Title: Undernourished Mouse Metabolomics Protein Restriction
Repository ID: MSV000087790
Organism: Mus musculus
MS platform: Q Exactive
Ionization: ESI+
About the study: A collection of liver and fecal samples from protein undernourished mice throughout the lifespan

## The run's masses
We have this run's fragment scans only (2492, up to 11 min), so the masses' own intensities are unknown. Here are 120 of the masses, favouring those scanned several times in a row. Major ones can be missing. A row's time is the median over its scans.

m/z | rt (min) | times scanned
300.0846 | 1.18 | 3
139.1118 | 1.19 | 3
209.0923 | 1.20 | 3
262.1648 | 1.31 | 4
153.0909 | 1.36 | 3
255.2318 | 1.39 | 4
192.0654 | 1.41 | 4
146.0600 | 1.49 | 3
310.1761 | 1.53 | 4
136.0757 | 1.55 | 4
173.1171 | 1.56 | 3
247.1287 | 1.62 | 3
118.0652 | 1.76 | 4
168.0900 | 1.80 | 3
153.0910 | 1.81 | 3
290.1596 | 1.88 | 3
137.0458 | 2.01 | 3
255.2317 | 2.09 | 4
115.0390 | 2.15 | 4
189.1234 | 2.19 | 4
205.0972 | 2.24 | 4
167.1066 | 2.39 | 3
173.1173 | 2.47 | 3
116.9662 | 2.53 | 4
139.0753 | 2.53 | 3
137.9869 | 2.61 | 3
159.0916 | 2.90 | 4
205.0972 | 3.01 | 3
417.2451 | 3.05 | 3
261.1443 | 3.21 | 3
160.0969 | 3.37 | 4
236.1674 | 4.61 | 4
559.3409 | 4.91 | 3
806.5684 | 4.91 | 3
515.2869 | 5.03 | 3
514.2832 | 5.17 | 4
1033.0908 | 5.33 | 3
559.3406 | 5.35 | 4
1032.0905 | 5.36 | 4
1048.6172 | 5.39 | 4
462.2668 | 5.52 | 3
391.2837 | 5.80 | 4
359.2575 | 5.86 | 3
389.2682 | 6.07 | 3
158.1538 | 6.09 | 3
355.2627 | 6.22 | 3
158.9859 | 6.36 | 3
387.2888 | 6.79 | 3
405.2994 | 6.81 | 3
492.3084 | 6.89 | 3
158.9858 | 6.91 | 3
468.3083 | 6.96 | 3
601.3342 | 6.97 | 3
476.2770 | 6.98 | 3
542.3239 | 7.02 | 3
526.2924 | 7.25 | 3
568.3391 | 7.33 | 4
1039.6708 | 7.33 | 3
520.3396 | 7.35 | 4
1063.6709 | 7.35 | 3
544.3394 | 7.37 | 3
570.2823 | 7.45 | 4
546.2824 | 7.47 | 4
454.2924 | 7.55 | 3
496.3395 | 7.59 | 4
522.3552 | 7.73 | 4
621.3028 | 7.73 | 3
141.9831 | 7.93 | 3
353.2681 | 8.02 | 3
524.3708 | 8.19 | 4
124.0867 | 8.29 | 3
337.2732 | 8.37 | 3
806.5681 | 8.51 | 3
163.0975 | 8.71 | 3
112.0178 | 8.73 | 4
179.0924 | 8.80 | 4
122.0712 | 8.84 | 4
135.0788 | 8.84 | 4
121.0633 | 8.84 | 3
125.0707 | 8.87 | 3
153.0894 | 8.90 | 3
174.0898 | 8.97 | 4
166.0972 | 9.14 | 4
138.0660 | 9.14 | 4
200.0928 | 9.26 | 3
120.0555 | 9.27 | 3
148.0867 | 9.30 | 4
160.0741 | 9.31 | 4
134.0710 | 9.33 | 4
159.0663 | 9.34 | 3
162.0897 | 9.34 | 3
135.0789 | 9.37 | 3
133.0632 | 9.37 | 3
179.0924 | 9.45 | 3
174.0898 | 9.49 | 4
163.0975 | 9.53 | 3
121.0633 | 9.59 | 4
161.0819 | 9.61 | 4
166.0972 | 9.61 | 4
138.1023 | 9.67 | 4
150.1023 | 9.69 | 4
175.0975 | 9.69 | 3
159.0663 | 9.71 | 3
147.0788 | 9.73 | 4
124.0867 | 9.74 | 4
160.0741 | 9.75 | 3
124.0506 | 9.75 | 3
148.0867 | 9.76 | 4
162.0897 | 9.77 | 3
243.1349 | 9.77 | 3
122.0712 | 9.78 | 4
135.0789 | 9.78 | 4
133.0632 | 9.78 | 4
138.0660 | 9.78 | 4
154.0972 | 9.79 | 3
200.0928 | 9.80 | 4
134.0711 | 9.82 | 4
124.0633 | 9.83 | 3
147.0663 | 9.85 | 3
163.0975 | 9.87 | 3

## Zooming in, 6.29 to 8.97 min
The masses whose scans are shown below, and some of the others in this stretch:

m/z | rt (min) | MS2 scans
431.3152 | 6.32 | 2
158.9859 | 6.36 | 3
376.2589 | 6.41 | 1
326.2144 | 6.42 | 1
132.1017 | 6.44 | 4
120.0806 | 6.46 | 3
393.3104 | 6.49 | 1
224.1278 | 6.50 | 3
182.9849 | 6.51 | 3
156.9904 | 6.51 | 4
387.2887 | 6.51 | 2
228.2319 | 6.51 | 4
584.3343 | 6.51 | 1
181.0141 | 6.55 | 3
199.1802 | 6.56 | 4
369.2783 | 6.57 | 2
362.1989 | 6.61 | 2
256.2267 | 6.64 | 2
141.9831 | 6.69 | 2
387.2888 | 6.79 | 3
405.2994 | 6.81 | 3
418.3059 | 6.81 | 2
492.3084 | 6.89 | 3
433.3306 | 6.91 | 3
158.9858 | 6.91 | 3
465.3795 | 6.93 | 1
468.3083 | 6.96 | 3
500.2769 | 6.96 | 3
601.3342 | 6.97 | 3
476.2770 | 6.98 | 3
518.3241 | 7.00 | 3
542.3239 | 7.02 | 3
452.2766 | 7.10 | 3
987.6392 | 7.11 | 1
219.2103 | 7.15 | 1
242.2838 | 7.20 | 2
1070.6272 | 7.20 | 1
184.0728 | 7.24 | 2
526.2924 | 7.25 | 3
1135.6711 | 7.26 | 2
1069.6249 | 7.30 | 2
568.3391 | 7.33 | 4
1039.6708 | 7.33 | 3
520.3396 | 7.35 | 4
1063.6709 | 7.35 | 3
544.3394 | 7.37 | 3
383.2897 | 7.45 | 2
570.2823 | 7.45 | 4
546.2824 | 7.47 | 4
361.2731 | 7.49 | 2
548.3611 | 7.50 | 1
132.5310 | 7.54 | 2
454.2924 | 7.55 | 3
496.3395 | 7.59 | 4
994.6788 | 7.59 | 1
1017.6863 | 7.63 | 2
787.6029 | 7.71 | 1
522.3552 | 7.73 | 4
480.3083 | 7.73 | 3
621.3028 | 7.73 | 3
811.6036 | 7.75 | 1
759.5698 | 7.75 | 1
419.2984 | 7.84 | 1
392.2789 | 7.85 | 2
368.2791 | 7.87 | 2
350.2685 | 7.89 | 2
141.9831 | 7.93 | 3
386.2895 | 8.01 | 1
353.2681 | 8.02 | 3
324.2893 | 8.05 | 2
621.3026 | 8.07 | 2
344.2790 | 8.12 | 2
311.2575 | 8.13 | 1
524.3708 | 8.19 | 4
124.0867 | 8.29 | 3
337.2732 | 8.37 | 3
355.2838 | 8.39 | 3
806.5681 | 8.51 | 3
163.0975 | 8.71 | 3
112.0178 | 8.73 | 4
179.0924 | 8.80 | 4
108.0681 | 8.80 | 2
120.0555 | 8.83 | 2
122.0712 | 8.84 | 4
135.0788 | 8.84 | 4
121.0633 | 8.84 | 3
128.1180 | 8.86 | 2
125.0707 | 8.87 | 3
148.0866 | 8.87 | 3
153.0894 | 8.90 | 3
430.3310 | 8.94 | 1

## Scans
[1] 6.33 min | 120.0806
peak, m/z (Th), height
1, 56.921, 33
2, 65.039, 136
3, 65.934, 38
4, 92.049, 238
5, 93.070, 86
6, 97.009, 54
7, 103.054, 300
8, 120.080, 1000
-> Fragment formulas: 103.054 C8H7+, 93.070 C7H9+, 92.049 C6H6N+, 65.039 C5H5+. The ion is C8H10N+. (p = 1.00)

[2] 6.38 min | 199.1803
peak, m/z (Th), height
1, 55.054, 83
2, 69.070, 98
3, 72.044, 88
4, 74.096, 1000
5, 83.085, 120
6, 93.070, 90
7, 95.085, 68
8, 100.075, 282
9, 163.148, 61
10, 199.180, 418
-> Likely formula C11H22N2O ([M+H]+, ion C11H23N2O+). (p = 0.93).
Structure candidates for C11H22N2O [M+H]+, most likely first:
  3-cyclohexyl-1,1-diethylurea, CCN(CC)C(=O)NC1CCCCC1 (0.20)
  not listed (0.80)

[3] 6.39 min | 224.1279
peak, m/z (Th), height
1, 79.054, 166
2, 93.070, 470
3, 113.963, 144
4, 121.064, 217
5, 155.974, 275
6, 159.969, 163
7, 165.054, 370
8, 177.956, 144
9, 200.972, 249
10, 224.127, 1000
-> The ion is C12H18NO3+. (p = 1.00)

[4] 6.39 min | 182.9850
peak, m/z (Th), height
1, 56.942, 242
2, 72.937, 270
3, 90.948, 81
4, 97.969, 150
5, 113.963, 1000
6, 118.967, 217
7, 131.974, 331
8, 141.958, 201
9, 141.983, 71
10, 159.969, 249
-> Reads as inorganic or metal-containing ion. (p = 0.80)

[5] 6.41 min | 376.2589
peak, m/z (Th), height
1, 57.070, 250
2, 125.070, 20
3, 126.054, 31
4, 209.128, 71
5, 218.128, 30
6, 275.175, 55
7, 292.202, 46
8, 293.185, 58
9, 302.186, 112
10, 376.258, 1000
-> [M+H]+ of C21H33N3O3, probably CC(C)(C)C(=O)Nc1cc(NC(=O)C(C)(C)C)cc(NC(=O)C(C)(C)C)c1. (p = 0.75).
Structure candidates for C21H33N3O3 [M+H]+, most likely first:
  CC(C)(C)C(=O)Nc1cc(NC(=O)C(C)(C)C)cc(NC(=O)C(C)(C)C)c1 (0.75)
  not listed (0.25)

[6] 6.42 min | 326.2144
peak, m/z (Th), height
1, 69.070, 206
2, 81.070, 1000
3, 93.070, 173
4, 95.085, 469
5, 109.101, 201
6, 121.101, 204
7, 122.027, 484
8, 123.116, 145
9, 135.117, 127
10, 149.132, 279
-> Fragments: 122.027 C3H8NO2S+, 81.070 C6H9+. [M+H]+ of C18H31NO2S, probably S-farnesylcysteine, CC(C)=CCCC(C)=CCCC(C)=CCSCC(N)C(=O)O. (p = 0.70).
Structure candidates for C18H31NO2S [M+H]+, most likely first:
  S-farnesylcysteine, CC(C)=CCCC(C)=CCCC(C)=CCSCC(N)C(=O)O (0.70)
  CC(C)=CCCC(C)=CCCC(C)=CCNC(CS)C(=O)O (0.08)
  not listed (0.22)

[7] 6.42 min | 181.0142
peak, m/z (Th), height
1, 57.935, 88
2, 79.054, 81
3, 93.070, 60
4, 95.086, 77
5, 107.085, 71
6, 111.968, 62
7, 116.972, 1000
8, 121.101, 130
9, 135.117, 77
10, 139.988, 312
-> Reads as inorganic or metal-containing ion. (p = 0.80)

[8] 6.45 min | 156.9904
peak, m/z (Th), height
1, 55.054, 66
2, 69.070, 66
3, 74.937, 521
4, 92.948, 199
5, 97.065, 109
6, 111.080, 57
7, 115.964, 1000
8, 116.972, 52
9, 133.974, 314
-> Reads as inorganic or metal-containing ion. (p = 0.80)

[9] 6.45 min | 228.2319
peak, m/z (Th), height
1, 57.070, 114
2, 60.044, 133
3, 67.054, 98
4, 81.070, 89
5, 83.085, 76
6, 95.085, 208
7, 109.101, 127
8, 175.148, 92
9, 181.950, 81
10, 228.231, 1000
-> Fragment formulas: 109.101 C8H13+, 95.085 C7H11+, 81.070 C6H9+, 67.054 C5H7+, 60.044 C2H6NO+, 57.070 C4H9+. Likely formula C14H29NO ([M+H]+, ion C14H30NO+). (p = 0.82).
Structure candidates for C14H29NO [M+H]+, most likely first:
  N-dodecylacetamide, CCCCCCCCCCCCNC(C)=O (0.48)
  not listed (0.52)

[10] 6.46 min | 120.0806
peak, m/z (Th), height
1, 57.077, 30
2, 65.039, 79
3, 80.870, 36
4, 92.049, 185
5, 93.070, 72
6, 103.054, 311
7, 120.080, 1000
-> The ion is C8H10N+. May be an in-source fragment. (p = 1.00)

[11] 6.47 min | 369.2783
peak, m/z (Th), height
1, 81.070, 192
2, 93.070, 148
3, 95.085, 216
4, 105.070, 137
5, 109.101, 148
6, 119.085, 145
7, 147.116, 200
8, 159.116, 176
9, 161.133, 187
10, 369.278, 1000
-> Assigned product ions: 147.116 C11H15+, 95.085 C7H11+. The ion is C25H37O2+. (p = 1.00) Likely class: Steroids and steroid derivatives.

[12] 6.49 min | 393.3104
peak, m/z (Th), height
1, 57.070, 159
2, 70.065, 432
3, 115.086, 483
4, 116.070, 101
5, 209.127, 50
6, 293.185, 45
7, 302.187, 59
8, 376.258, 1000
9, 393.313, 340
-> Fragment formulas: 115.086 C5H11N2O+, 70.065 C4H8N+. Likely formula C23H40N2O3 ([M+H]+, ion C23H41N2O3+). (p = 0.80)

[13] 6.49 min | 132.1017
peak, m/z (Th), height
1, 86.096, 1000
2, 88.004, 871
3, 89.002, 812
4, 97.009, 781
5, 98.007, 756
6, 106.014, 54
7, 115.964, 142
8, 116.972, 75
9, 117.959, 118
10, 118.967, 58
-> Mass differences fit CH2O2 to 86.096. [M+H]+ of C6H13NO2; a weak lead is Leucine, CC(C)CC(N)C(=O)O or something close to it. Much of the strong signal is not assigned to this ion.

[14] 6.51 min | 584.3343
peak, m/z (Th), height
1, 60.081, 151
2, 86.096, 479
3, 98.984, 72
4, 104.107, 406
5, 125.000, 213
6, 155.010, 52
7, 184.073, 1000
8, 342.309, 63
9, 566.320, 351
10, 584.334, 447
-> A weak lead: LPC 22:6;O, C30H50NO8P, [M+H]+. (p = 0.58)

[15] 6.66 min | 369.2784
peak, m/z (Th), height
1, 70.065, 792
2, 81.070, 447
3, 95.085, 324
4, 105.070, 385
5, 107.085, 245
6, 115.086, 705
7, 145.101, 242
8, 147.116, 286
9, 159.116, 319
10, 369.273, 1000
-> Fragments with one fitting formula: 115.086 C5H11N2O+, 105.070 C8H9+, 95.085 C7H11+, 81.070 C6H9+, 70.065 C4H8N+. Formula: undetermined. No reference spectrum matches.

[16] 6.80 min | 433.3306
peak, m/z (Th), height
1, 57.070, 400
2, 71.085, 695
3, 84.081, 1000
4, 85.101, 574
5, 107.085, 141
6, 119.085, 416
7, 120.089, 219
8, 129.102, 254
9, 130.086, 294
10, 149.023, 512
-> Fragments with one fitting formula: 119.085 C9H11+, 85.101 C6H13+, 84.081 C5H10N+, 71.085 C5H11+, 57.070 C4H9+. Formula: undetermined. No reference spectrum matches.

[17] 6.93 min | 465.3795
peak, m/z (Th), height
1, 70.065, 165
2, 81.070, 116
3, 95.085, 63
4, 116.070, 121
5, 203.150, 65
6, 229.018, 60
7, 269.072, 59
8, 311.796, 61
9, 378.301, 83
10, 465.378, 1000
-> Likely formula C26H48N4O3 ([M+H]+, ion C26H49N4O3+). This scan alone may not settle the call. (p = 0.88)

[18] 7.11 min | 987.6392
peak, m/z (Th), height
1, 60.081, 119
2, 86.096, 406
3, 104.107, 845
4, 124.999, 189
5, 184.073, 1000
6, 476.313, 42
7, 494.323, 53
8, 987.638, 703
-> Ion formula probably C48H97N2O14P2+. (p = 0.88)

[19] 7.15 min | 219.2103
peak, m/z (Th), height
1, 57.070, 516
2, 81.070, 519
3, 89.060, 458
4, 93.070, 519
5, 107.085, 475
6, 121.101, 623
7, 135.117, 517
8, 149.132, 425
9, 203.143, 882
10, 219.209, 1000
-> The ion is C16H27+. (p = 1.00)

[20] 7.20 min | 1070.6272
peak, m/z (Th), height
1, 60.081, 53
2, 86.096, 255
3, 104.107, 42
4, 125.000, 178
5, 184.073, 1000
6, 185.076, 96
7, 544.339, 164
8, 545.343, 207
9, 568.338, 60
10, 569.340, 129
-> Fragments with one fitting formula: 86.096 C5H12N+, 60.081 C3H10N+. Formula: undetermined. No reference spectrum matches.

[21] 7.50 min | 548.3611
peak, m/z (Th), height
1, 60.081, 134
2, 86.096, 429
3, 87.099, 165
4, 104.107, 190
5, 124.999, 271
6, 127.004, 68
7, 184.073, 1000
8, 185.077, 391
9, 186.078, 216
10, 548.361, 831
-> Fragments with one fitting formula: 104.107 C5H14NO+, 86.096 C5H12N+, 60.081 C3H10N+. Formula: undetermined. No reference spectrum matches.

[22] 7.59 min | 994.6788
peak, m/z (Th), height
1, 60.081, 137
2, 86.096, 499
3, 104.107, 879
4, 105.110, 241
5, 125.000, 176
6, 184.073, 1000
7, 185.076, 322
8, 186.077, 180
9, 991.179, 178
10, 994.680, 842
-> Fragments with one fitting formula: 104.107 C5H14NO+, 86.096 C5H12N+, 60.081 C3H10N+. Formula: undetermined. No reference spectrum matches.

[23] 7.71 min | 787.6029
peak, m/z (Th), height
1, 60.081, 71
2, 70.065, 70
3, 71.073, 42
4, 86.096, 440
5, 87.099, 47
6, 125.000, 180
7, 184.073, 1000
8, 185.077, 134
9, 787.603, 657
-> The ion is C44H85NO8P+. What was isolated is the M+1 isotope of that ion. (p = 0.97)

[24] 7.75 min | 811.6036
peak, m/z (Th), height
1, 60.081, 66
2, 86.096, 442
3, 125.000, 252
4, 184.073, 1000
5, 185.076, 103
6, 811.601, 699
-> Probably PC 38:4, C46H84NO8P, as [M+H]+. What was isolated is the M+1 isotope of that ion. (p = 0.87)

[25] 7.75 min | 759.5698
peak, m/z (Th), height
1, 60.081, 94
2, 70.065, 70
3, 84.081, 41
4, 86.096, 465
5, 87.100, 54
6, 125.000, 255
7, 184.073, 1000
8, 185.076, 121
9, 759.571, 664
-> Probably PC 34:2, C42H80NO8P, as [M+H]+. What was isolated is the M+1 isotope of that ion. (p = 0.83)

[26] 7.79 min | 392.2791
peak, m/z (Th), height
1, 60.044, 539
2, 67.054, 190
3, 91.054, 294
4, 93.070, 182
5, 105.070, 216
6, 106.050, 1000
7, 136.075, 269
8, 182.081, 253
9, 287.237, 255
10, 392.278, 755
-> A weak lead: FA 20:4 amide of serine, C23H37NO4, [M+H]+. (p = 0.56)

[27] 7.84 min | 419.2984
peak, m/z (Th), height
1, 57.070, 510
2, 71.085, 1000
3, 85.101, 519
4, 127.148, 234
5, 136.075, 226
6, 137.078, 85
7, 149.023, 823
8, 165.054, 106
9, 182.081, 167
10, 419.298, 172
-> Likely formula C25H39NO4 ([M+H]+, ion C25H40NO4+). What was isolated is the M+1 isotope of that ion. (p = 0.86)

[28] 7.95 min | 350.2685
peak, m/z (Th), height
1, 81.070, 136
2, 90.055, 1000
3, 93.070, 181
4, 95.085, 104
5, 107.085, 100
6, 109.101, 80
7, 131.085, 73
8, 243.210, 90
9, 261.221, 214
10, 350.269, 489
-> A weak lead: FA 18:3 amide of alanine, C21H35NO3, [M+H]+. (p = 0.73)

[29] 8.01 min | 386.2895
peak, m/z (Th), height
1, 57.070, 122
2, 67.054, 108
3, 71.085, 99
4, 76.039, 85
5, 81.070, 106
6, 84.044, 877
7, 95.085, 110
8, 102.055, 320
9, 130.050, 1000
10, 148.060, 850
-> Assigned product ions: 148.060 C5H10NO4+, 130.050 C5H8NO3+, 102.055 C4H8NO2+, 84.044 C4H6NO+. [M+H]+ of C21H39NO5; probably N-Palmitoyl glutamic acid, CCCCCCCCCCCCCCCC(=O)NC(CCC(=O)O)C(=O)O or a near isomer. (p = 0.87) Likely class: Carboxylic acids and derivatives.

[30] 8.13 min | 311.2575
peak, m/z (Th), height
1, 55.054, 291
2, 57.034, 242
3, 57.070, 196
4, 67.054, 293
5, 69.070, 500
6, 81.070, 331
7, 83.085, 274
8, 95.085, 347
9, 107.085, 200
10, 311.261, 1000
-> Assigned ions: 95.085 C7H11+, 81.070 C6H9+, 69.070 C5H9+. C19H36O4, seen as [M+H-H2O]+: MG 16:1. Double-bond position and branching are not determined.

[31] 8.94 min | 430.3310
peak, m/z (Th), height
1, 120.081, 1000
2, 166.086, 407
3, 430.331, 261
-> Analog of FA 19:1 amide of phenylalanine; mass difference -14.0157, -CH2. So [M+H]+ of C27H43NO3. Most simply one CH2 fewer (demethylated form or lower homolog), position undetermined.

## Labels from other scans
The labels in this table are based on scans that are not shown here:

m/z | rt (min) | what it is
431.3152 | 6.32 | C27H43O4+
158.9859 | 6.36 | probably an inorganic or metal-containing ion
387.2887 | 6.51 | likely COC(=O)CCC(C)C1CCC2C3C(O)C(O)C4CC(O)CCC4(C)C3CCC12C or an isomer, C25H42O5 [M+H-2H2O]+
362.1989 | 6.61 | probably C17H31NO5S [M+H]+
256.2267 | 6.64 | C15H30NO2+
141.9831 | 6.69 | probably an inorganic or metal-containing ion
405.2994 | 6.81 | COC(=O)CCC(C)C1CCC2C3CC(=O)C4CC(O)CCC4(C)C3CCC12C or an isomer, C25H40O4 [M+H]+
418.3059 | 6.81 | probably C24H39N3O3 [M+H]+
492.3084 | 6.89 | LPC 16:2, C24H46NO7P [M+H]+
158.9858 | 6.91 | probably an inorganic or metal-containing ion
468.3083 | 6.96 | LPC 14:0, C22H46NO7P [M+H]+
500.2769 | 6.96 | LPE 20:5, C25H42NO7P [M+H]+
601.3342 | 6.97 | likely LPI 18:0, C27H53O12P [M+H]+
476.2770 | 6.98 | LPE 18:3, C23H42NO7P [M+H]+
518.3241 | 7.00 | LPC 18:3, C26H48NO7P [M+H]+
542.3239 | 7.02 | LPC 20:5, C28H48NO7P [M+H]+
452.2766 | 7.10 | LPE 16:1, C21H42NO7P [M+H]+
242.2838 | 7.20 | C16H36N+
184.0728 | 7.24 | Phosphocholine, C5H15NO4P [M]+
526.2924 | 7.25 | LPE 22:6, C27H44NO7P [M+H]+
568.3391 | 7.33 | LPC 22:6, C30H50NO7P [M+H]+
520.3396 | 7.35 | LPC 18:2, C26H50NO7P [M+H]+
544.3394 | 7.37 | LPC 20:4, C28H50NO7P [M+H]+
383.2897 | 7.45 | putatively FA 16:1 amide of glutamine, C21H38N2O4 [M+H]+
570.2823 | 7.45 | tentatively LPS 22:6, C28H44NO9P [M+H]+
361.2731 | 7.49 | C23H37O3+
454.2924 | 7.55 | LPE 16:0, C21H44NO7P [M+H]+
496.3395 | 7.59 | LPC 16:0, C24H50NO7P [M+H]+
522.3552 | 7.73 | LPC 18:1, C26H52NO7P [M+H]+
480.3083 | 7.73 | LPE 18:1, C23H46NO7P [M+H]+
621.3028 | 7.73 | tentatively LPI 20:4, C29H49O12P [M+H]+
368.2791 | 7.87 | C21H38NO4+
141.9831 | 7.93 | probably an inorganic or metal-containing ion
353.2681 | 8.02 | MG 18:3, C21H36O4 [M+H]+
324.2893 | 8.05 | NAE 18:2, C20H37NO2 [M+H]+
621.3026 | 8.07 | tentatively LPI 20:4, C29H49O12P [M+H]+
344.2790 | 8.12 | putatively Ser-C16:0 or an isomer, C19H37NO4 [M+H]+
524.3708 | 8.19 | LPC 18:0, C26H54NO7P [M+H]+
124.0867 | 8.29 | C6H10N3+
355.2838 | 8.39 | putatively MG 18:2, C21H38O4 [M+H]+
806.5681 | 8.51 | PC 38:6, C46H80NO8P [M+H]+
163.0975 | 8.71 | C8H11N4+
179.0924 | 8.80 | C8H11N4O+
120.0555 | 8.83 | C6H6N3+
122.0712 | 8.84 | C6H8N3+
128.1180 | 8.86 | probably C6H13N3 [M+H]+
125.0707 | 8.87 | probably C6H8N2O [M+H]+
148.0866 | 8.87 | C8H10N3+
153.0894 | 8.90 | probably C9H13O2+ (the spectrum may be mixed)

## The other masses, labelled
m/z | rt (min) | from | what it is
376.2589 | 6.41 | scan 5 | likely CC(C)(C)C(=O)Nc1cc(NC(=O)C(C)(C)C)cc(NC(=O)C(C)(C)C)c1, C21H33N3O3 [M+H]+, usually a lab contaminant
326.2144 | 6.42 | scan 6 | likely S-farnesylcysteine, C18H31NO2S [M+H]+
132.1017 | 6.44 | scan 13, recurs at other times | tentatively Leucine or an isomer, C6H13NO2 [M+H]+ (the spectrum may be mixed) (perhaps background, or a peak's tail)
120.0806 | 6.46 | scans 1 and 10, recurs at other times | C8H10N+ (perhaps background, or a peak's tail)
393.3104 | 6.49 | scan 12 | probably C23H40N2O3 [M+H]+
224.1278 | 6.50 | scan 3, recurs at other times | C12H18NO3+ (perhaps background, or a peak's tail)
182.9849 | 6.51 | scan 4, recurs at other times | probably an inorganic or metal-containing ion (perhaps background, or a peak's tail)
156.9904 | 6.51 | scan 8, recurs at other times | probably an inorganic or metal-containing ion (perhaps background, or a peak's tail)
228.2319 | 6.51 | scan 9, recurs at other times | probably C14H29NO [M+H]+ (perhaps background, or a peak's tail)
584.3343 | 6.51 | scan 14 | tentatively LPC 22:6;O, C30H50NO8P [M+H]+
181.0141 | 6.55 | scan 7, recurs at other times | probably an inorganic or metal-containing ion (perhaps background, or a peak's tail)
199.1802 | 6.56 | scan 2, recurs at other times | probably C11H22N2O [M+H]+ (perhaps background, or a peak's tail)
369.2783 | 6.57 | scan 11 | C25H37O2+
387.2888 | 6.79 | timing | probably [M+H-H2O]+ of the molecule that gives 405.2994 (C25H40O4)
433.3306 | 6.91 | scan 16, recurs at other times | not assigned (perhaps background, or a peak's tail)
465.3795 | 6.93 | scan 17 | probably C26H48N4O3 [M+H]+
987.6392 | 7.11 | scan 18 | tentatively C48H97N2O14P2+
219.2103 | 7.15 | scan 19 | C16H27+
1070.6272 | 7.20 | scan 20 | not assigned
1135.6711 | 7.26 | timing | probably [2M+H]+ of the molecule that gives 568.3391 (LPC 22:6)
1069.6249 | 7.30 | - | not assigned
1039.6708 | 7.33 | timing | probably [2M+H]+ of the molecule that gives 520.3396 (LPC 18:2)
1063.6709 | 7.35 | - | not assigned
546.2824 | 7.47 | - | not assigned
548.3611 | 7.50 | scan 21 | not assigned
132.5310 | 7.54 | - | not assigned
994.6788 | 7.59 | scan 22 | not assigned
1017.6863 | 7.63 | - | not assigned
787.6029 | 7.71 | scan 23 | perhaps an isotope peak of C44H85NO8P+
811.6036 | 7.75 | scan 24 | perhaps an isotope peak of C46H85NO8P+
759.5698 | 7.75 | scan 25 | perhaps an isotope peak of C42H81NO8P+
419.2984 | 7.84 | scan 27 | perhaps an isotope peak of C25H40NO4+
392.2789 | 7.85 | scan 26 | tentatively FA 20:4 amide of serine, C23H37NO4 [M+H]+
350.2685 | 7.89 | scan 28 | tentatively FA 18:3 amide of alanine, C21H35NO3 [M+H]+
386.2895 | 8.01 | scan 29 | likely N-Palmitoyl glutamic acid or an isomer, C21H39NO5 [M+H]+
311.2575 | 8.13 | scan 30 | putatively MG 16:1, C19H36O4 [M+H-H2O]+
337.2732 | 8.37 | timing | probably [M+H-H2O]+ of the molecule that gives 355.2838 (putatively MG 18:2)
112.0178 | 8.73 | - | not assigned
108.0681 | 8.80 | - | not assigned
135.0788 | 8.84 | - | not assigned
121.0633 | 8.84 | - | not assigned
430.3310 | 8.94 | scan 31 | probably C27H43NO3 [M+H]+

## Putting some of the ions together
- At 6.81 min, 2 masses probably come from one molecule, COC(=O)CCC(C)C1CCC2C3CC(=O)C4CC(O)CCC4(C)C3CCC12C or an isomer (C25H40O4): 405.2994 [M+H]+ and 387.2888 [M+H-H2O]+.
- At 7.33 min, 2 masses probably come from one molecule, LPC 22:6 (C30H50NO7P): 568.3391 [M+H]+ and 1135.6711 [2M+H]+.
- At 7.35 min, 2 masses probably come from one molecule, LPC 18:2 (C26H50NO7P): 520.3396 [M+H]+ and 1039.6708 [2M+H]+.
- At 8.39 min, 2 masses probably come from one molecule, putatively MG 18:2 (C21H38O4): 355.2838 [M+H]+ and 337.2732 [M+H-H2O]+.